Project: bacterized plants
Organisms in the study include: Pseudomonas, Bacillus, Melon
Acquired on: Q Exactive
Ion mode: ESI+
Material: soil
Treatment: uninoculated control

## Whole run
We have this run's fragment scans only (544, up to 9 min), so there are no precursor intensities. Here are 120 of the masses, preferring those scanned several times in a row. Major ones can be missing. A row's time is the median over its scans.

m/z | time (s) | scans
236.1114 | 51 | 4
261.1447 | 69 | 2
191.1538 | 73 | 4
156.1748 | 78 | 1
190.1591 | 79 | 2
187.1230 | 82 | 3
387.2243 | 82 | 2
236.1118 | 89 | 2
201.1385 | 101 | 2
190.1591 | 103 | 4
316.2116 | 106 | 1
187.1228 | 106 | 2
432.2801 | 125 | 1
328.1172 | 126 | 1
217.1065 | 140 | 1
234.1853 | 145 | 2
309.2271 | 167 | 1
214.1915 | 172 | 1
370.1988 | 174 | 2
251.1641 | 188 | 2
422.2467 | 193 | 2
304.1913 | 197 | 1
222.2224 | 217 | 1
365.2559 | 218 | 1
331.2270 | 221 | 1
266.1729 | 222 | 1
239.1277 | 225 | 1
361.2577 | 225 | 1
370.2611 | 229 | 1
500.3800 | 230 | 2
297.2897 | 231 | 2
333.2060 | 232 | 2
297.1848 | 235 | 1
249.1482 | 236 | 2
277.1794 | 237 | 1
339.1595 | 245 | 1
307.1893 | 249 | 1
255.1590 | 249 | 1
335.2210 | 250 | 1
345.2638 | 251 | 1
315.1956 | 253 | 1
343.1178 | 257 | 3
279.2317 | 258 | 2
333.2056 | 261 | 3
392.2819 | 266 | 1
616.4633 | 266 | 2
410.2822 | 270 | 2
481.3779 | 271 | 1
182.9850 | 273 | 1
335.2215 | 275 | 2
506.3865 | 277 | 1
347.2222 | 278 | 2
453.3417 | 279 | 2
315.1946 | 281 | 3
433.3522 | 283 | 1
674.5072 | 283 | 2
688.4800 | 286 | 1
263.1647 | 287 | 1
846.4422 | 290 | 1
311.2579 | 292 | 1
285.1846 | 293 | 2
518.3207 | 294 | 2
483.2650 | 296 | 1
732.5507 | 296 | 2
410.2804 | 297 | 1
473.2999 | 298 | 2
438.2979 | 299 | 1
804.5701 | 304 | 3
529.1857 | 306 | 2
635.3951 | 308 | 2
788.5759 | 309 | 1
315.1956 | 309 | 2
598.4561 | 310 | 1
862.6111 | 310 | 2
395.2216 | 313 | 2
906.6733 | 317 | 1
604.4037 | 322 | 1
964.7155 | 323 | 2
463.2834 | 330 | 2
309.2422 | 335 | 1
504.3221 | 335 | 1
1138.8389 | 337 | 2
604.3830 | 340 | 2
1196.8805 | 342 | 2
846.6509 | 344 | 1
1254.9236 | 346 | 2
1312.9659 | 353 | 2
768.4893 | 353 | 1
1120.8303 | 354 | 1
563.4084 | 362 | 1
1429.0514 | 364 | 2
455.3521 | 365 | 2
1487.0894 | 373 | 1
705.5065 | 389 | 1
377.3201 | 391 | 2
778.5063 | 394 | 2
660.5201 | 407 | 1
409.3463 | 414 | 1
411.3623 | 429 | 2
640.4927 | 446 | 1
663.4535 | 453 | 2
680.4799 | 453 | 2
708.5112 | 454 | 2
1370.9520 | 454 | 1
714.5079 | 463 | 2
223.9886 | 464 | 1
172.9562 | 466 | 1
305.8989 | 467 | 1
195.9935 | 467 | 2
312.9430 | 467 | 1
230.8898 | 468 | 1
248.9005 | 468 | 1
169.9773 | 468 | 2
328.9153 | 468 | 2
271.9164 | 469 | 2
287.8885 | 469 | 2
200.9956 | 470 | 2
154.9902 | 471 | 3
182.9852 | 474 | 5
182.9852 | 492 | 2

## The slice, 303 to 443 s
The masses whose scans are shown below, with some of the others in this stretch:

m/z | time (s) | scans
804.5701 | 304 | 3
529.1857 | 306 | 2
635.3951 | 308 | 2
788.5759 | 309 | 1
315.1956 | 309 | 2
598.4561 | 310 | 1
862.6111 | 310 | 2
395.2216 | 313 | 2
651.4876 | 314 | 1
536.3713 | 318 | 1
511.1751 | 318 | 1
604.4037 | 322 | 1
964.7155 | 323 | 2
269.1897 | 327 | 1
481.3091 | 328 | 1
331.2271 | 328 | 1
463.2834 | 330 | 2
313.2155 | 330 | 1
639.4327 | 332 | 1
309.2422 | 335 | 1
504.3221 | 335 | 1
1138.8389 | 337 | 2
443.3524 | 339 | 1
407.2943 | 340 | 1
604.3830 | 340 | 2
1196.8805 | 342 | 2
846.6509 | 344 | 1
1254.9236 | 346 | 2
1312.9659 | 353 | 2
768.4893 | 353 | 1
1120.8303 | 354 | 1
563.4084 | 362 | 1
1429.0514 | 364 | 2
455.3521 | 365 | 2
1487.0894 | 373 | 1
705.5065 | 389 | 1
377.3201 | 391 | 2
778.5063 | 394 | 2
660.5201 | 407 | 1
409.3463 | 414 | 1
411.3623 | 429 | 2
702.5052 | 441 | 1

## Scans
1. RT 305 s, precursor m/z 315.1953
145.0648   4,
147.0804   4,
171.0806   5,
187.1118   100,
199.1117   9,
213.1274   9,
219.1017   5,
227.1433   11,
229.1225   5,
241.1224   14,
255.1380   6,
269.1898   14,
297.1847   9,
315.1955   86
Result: Formula C20H26O3, ion [M+H]+. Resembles 1,4a-dimethyl-9-oxo-7-propan-2-yl-3,4,10,10a-tetrahydro-2H-phenanthrene-1-carboxylic acid (CC(C)c1ccc2c(c1)C(=O)CC1C(C)(C(=O)O)CCCC21C) but not peak for peak; possibly an isomer. Belongs to Lipids and lipid-like molecules > Prenol lipids.
Peak formulas, by exact mass: 145.0648: C10H9O+ (C10H18O2 lost) | 147.0804: C10H11O+ (C10H16O2 lost) | 171.0806: C12H11O+ (C8H16O2 lost) | 187.1118: C13H15O+ (C7H12O2 lost) | 199.1117: C14H15O+ (C6H12O2 lost) | 213.1274: C15H17O+ (C5H10O2 lost) | 227.1433: C16H19O+ (C4H8O2 lost) | 269.1898: C19H25O+ (CH2O2 lost) | 315.1955: C20H27O3+ precursor

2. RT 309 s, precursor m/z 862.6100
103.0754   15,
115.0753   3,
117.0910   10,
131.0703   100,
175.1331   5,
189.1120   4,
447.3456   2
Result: Tentative composition C42H88NO16+. Confidence 0.57.
Peak formulas, by exact mass: 103.0754: C5H11O2+ | 117.0910: C6H13O2+ | 131.0703: C6H11O3+ | 175.1331: C9H19O3+
Candidates for C42H84O16 [M+NH4]+, with the chance of each: CC(O)COC(C)COC(C)COC(C)COC(C)COC(C)COC(C)COC(C)COC(C)COC(C)COC(C)COC(C)COC(C)COC(C)C(=O)O (in silico): 0.08 | CC(O)COC(C)COC(C)COC(C)COC(C)COC(C)COC(C)COC(C)COC(C)COC(C)COC(C)COC(C)COC(C)COCCC(=O)O: 0.05 | none of these: 0.87

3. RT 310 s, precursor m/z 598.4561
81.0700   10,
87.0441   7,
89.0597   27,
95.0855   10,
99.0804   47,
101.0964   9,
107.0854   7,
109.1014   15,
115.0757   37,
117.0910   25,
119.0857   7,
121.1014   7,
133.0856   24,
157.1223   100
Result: Likely formula C30H60O10 ([M+NH4]+, ion C30H64NO10+). Confidence 0.80.
Peak formulas, by exact mass: 81.0700: C6H9+ | 87.0441: C4H7O2+ | 89.0597: C4H9O2+ | 95.0855: C7H11+ | 99.0804: C6H11O+ | 101.0964: C6H13O+ | 107.0854: C8H11+ | 109.1014: C8H13+ | 115.0757: C6H11O2+ | 117.0910: C6H13O2+ | 119.0857: C9H11+ | 121.1014: C9H13+ | 133.0856: C6H13O3+ | 157.1223: C9H17O2+
Candidates for C30H60O10 [M+NH4]+, with the chance of each: C=CCOCC(C)OCC(C)OCC(C)OCC(C)OCC(C)OCC(C)OCC(C)OCC(C)OCC(C)O (in silico): 0.09 | 1,5,9,13,17,21,25,29,33,37-decaoxacyclotetracontane, C1COCCCOCCCOCCCOCCCOCCCOCCCOCCCOCCCOCCCOC1: 0.05 | C=CCOC(C)COC(C)COC(C)COC(C)COC(C)COC(C)COC(C)COC(C)COC(C)CO (in silico): 0.03 | none of these: 0.83

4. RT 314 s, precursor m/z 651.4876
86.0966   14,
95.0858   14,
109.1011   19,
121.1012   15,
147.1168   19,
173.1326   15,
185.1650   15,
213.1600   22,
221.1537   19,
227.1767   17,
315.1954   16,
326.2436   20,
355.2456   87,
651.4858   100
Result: Low-mass fragments fit 173.1326 C13H17+, 147.1168 C11H15+, 121.1012 C9H13+, 109.1011 C8H13+, 95.0858 C7H11+, 86.0966 C5H12N+. Often a marker: 86.0966 (leucine or isoleucine immonium); isomers are possible. Formula candidates: C37H68N2O5P+ 0.15.

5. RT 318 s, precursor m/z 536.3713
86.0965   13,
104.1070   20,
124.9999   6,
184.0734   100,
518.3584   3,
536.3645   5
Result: Level 3: LPC 19:1 | C27H54NO7P | [M+H]+.
Peak formulas, by exact mass: 86.0965: C5H12N+ | 104.1070: C5H14NO+ | 124.9999: C2H6O4P+ | 184.0734: C5H15NO4P+

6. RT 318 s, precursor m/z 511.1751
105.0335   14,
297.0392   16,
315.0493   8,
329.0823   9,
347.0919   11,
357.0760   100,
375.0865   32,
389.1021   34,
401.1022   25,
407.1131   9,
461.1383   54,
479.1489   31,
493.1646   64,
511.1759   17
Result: Likely formula C31H26O7 ([M+H]+, ion C31H27O7+). Confidence 0.93.
Peak formulas, by exact mass: 105.0335: C7H5O+ | 297.0392: C16H9O6+ | 315.0493: C16H11O7+ (C15H16 lost) | 329.0823: C21H13O4+ (C10H14O3 lost) | 347.0919: C21H15O5+ (C10H12O2 lost) | 357.0760: C22H13O5+ (C9H14O2 lost) | 375.0865: C22H15O6+ (C9H12O lost) | 389.1021: C23H17O6+ (C8H10O lost) | 401.1022: C24H17O6+ (C7H10O lost) | 407.1131: C23H19O7+ (C8H8 lost) | 461.1383: C30H21O5+ | 479.1489: C30H23O6+ (CH4O lost) | 493.1646: C31H25O6+ (H2O lost) | 511.1759: C31H27O7+ precursor

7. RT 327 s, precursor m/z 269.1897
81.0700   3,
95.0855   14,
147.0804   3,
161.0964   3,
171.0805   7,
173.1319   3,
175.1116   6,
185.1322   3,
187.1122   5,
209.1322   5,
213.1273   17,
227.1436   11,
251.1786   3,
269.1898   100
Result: Ion formula C19H25O+; adduct and structure open. Confidence 1.00.
Peak formulas, by exact mass: 81.0700: C6H9+ (C13H16O lost) | 95.0855: C7H11+ (C12H14O lost) | 147.0804: C10H11O+ (C9H14 lost) | 161.0964: C11H13O+ (C8H12 lost) | 171.0805: C12H11O+ (C7H14 lost) | 173.1319: C13H17+ (C6H8O lost) | 175.1116: C12H15O+ (C7H10 lost) | 185.1322: C14H17+ (C5H8O lost) | 187.1122: C13H15O+ (C6H10 lost) | 209.1322: C16H17+ (C3H8O lost) | 213.1273: C15H17O+ (C4H8 lost) | 227.1436: C16H19O+ (C3H6 lost) | 251.1786: C19H23+ (H2O lost) | 269.1898: C19H25O+ precursor

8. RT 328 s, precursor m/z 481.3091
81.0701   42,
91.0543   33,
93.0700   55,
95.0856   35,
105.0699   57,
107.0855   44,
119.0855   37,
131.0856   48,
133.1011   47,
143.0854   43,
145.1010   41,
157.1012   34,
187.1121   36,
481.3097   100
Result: Low-mass fragments fit 157.1012 C12H13+, 145.1010 C11H13+, 143.0854 C11H11+, 133.1011 C10H13+, 131.0856 C10H11+, 119.0855 C9H11+, 107.0855 C8H11+, 105.0699 C8H9+, 95.0856 C7H11+, 93.0700 C7H9+, 91.0543 C7H7+, 81.0701 C6H9+. Often a marker: 91.0543 (benzyl or tropylium); isomers are possible. Formula candidates: C34H41O2+ 0.39.

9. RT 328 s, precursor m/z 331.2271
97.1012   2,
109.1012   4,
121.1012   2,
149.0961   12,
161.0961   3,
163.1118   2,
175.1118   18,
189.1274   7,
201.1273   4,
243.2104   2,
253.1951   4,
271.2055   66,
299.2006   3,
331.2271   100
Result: Likely formula C21H30O3 ([M+H]+, ion C21H31O3+). Confidence 0.96. Class: Prenol lipids.
Peak formulas, by exact mass: 109.1012: C8H13+ | 149.0961: C10H13O+ (C11H18O2 lost) | 161.0961: C11H13O+ (C10H18O2 lost) | 175.1118: C12H15O+ (C9H16O2 lost) | 189.1274: C13H17O+ (C8H14O2 lost) | 201.1273: C14H17O+ (C7H14O2 lost) | 253.1951: C19H25+ (C2H6O3 lost) | 271.2055: C19H27O+ (C2H4O2 lost) | 299.2006: C20H27O2+ (CH4O lost) | 331.2271: C21H31O3+ precursor
Candidates for C21H30O3 [M+H]+, with the chance of each: COC(=O)C1(C)CCCC2(C)C3CC4C(=O)CC3(C=C4C)CCC12: 0.08 | COC(=O)C1(C)CCCC2(C)C1CCC1=CC(=O)C3(C)CCC12C3: 0.08 | C=CC1(C)CCC2=C(CCC3C(C)(C(=O)OC)CCCC23C)C1=O: 0.07 | none of these: 0.77

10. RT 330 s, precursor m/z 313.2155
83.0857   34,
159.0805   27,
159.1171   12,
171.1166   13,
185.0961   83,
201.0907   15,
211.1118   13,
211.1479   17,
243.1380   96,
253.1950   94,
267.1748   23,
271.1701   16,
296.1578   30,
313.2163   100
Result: Ion formula C21H29O2+; adduct and structure open. Confidence 1.00.
Peak formulas, by exact mass: 83.0857: C6H11+ | 159.0805: C11H11O+ (C10H18O lost) | 159.1171: C12H15+ (C9H14O2 lost) | 171.1166: C13H15+ (C8H14O2 lost) | 185.0961: C13H13O+ (C8H16O lost) | 201.0907: C13H13O2+ (C8H16 lost) | 211.1118: C15H15O+ (C6H14O lost) | 211.1479: C16H19+ (C5H10O2 lost) | 243.1380: C16H19O2+ (C5H10 lost) | 253.1950: C19H25+ (C2H4O2 lost) | 267.1748: C19H23O+ (C2H6O lost) | 271.1701: C18H23O2+ (C3H6 lost) | 313.2163: C21H29O2+ precursor
Candidates for C21H30O3 [M+H-H2O]+, with the chance of each: Dehydroepiandrosterone acetate, CC(=O)OC1CCC2(C)C(=CCC3C4CCC(=O)C4(C)CCC32)C1: 0.39 | none of these: 0.61

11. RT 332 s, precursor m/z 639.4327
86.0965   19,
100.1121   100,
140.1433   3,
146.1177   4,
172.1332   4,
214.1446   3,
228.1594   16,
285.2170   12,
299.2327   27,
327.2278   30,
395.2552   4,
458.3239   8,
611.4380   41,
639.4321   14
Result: Likely formula C33H58N4O8 ([M+H]+, ion C33H59N4O8+). Confidence 1.00. Class: Peptidomimetics.
Peak formulas, by exact mass: 86.0965: C5H12N+ | 100.1121: C6H14N+ | 146.1177: C7H16NO2+ | 172.1332: C9H18NO2+ | 228.1594: C12H22NO3+ | 285.2170: C15H29N2O3+ | 299.2327: C16H31N2O3+ | 327.2278: C17H31N2O4+ | 611.4380: C32H59N4O7+ (CO lost) | 639.4321: C33H59N4O8+ precursor

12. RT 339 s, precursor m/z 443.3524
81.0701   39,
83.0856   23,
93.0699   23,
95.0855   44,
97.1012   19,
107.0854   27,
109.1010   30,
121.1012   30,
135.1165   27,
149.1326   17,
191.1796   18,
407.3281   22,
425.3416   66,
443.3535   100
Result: Likely formula C29H46O3 ([M+H]+, ion C29H47O3+). Confidence 0.77.
Peak formulas, by exact mass: 81.0701: C6H9+ | 83.0856: C6H11+ | 93.0699: C7H9+ | 95.0855: C7H11+ | 97.1012: C7H13+ | 107.0854: C8H11+ | 109.1010: C8H13+ | 121.1012: C9H13+ | 135.1165: C10H15+ | 149.1326: C11H17+ | 191.1796: C14H23+ | 407.3281: C29H43O+ (2 H2O lost) | 425.3416: C29H45O2+ (H2O lost) | 443.3535: C29H47O3+ precursor

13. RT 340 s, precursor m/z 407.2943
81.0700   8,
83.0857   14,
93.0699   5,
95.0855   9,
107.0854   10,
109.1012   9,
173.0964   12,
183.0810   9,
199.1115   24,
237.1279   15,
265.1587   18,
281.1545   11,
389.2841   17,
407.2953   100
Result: Ion formula C28H39O2+; adduct and structure open. Confidence 0.97.
Peak formulas, by exact mass: 81.0700: C6H9+ | 83.0857: C6H11+ | 93.0699: C7H9+ | 95.0855: C7H11+ | 107.0854: C8H11+ | 109.1012: C8H13+ | 173.0964: C12H13O+ | 183.0810: C13H11O+ | 199.1115: C14H15O+ | 237.1279: C17H17O+ (C11H22O lost) | 265.1587: C19H21O+ (C9H18O lost) | 281.1545: C19H21O2+ (C9H18 lost) | 389.2841: C28H37O+ (H2O lost) | 407.2953: C28H39O2+ precursor

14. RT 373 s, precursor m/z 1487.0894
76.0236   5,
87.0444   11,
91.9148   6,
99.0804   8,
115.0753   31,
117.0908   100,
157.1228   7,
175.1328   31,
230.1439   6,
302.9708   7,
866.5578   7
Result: Likely formula C75H152O26 ([M+NH4]+, ion C75H156NO26+). Confidence 0.77.
Peak formulas, by exact mass: 87.0444: C4H7O2+ | 99.0804: C6H11O+ | 115.0753: C6H11O2+ | 117.0908: C6H13O2+ | 157.1228: C9H17O2+ | 175.1328: C9H19O3+
Candidates for C75H152O26 [M+NH4]+, with the chance of each: CC(O)COC(C)COC(C)COC(C)COC(C)COC(C)COC(C)COC(C)COC(C)COC(C)COC(C)COC(C)COC(C)COC(C)COC(C)COC(C)COC(C)COC(C)COC(C)COC(C)COC(C)COC(C)COC(C)COC(C)COC(C)CO: 0.49 | none of these: 0.51

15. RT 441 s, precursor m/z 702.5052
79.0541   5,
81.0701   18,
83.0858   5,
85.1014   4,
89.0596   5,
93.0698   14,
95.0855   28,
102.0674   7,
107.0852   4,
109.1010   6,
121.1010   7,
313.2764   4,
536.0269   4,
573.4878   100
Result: [M+NH4]+ of C38H69O8P; a weak lead is CCC=CCC=CCC=CCCCCCCCC(=O)OC(COC(=O)CCCCCCCCCCCCCCC)COP(=O)(O)OC or something close to it. Confidence 0.59. Class: Glycerophospholipids.
Peak formulas, by exact mass: 79.0541: C6H7+ | 81.0701: C6H9+ | 83.0858: C6H11+ | 85.1014: C6H13+ | 93.0698: C7H9+ | 95.0855: C7H11+ | 107.0852: C8H11+ | 109.1010: C8H13+ | 121.1010: C9H13+ | 573.4878: C37H65O4+

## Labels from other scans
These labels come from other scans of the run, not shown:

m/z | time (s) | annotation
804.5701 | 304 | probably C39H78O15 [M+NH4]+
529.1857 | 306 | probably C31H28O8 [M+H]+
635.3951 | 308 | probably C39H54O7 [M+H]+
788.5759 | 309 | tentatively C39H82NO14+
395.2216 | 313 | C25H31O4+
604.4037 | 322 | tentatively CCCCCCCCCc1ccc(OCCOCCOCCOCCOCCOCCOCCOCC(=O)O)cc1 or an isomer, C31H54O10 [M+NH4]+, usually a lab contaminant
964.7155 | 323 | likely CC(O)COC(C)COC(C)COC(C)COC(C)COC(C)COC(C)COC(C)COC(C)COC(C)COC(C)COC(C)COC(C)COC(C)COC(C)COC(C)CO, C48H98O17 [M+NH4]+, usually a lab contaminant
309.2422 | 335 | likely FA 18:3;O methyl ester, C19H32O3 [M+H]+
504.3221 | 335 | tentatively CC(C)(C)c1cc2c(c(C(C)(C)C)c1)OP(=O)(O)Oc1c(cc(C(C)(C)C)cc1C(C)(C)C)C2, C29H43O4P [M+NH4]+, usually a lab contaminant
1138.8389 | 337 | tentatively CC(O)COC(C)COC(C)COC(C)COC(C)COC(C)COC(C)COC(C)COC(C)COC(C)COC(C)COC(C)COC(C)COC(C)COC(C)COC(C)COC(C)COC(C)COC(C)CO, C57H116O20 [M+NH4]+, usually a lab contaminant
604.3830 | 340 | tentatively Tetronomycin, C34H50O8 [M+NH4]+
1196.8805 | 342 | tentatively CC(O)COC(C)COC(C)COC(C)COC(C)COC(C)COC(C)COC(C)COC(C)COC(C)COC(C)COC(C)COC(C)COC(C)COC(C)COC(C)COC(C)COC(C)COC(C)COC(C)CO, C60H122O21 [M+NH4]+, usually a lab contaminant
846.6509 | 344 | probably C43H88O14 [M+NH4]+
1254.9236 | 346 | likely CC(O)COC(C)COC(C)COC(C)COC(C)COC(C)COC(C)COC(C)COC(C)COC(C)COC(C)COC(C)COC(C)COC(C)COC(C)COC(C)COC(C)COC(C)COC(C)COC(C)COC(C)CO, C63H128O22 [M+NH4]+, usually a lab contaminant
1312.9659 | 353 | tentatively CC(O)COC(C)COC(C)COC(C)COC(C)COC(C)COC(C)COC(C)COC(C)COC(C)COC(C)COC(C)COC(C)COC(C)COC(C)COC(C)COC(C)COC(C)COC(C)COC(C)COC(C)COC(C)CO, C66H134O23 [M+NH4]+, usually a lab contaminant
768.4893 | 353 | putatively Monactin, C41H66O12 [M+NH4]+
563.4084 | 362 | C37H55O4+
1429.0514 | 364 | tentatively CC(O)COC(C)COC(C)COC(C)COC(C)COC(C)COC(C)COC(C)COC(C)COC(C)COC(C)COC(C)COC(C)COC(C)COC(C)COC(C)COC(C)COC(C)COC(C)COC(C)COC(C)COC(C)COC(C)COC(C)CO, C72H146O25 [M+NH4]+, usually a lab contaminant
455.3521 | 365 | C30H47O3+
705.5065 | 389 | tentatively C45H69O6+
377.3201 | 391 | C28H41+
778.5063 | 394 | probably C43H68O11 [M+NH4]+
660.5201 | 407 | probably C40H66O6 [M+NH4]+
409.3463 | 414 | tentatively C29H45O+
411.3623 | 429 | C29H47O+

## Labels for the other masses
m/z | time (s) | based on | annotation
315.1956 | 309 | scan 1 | tentatively 1,4a-dimethyl-9-oxo-7-propan-2-yl-3,4,10,10a-tetrahydro-2H-phenanthrene-1-carboxylic acid or an isomer, C20H26O3 [M+H]+
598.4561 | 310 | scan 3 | probably C30H60O10 [M+NH4]+
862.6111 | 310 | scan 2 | tentatively C42H88NO16+
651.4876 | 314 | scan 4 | unknown
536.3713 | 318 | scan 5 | LPC 19:1, C27H54NO7P [M+H]+
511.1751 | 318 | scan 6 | probably C31H26O7 [M+H]+
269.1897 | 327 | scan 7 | C19H25O+
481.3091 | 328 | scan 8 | unknown
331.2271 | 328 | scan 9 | probably C21H30O3 [M+H]+
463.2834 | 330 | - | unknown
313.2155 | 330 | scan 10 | C21H29O2+
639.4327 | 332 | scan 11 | probably C33H58N4O8 [M+H]+
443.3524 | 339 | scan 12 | probably C29H46O3 [M+H]+
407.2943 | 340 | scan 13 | C28H39O2+
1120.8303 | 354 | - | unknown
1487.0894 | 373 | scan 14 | probably C75H152O26 [M+NH4]+
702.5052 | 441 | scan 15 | tentatively CCC=CCC=CCC=CCCCCCCCC(=O)OC(COC(=O)CCCCCCCCCCCCCCC)COP(=O)(O)OC or an isomer, C38H69O8P [M+NH4]+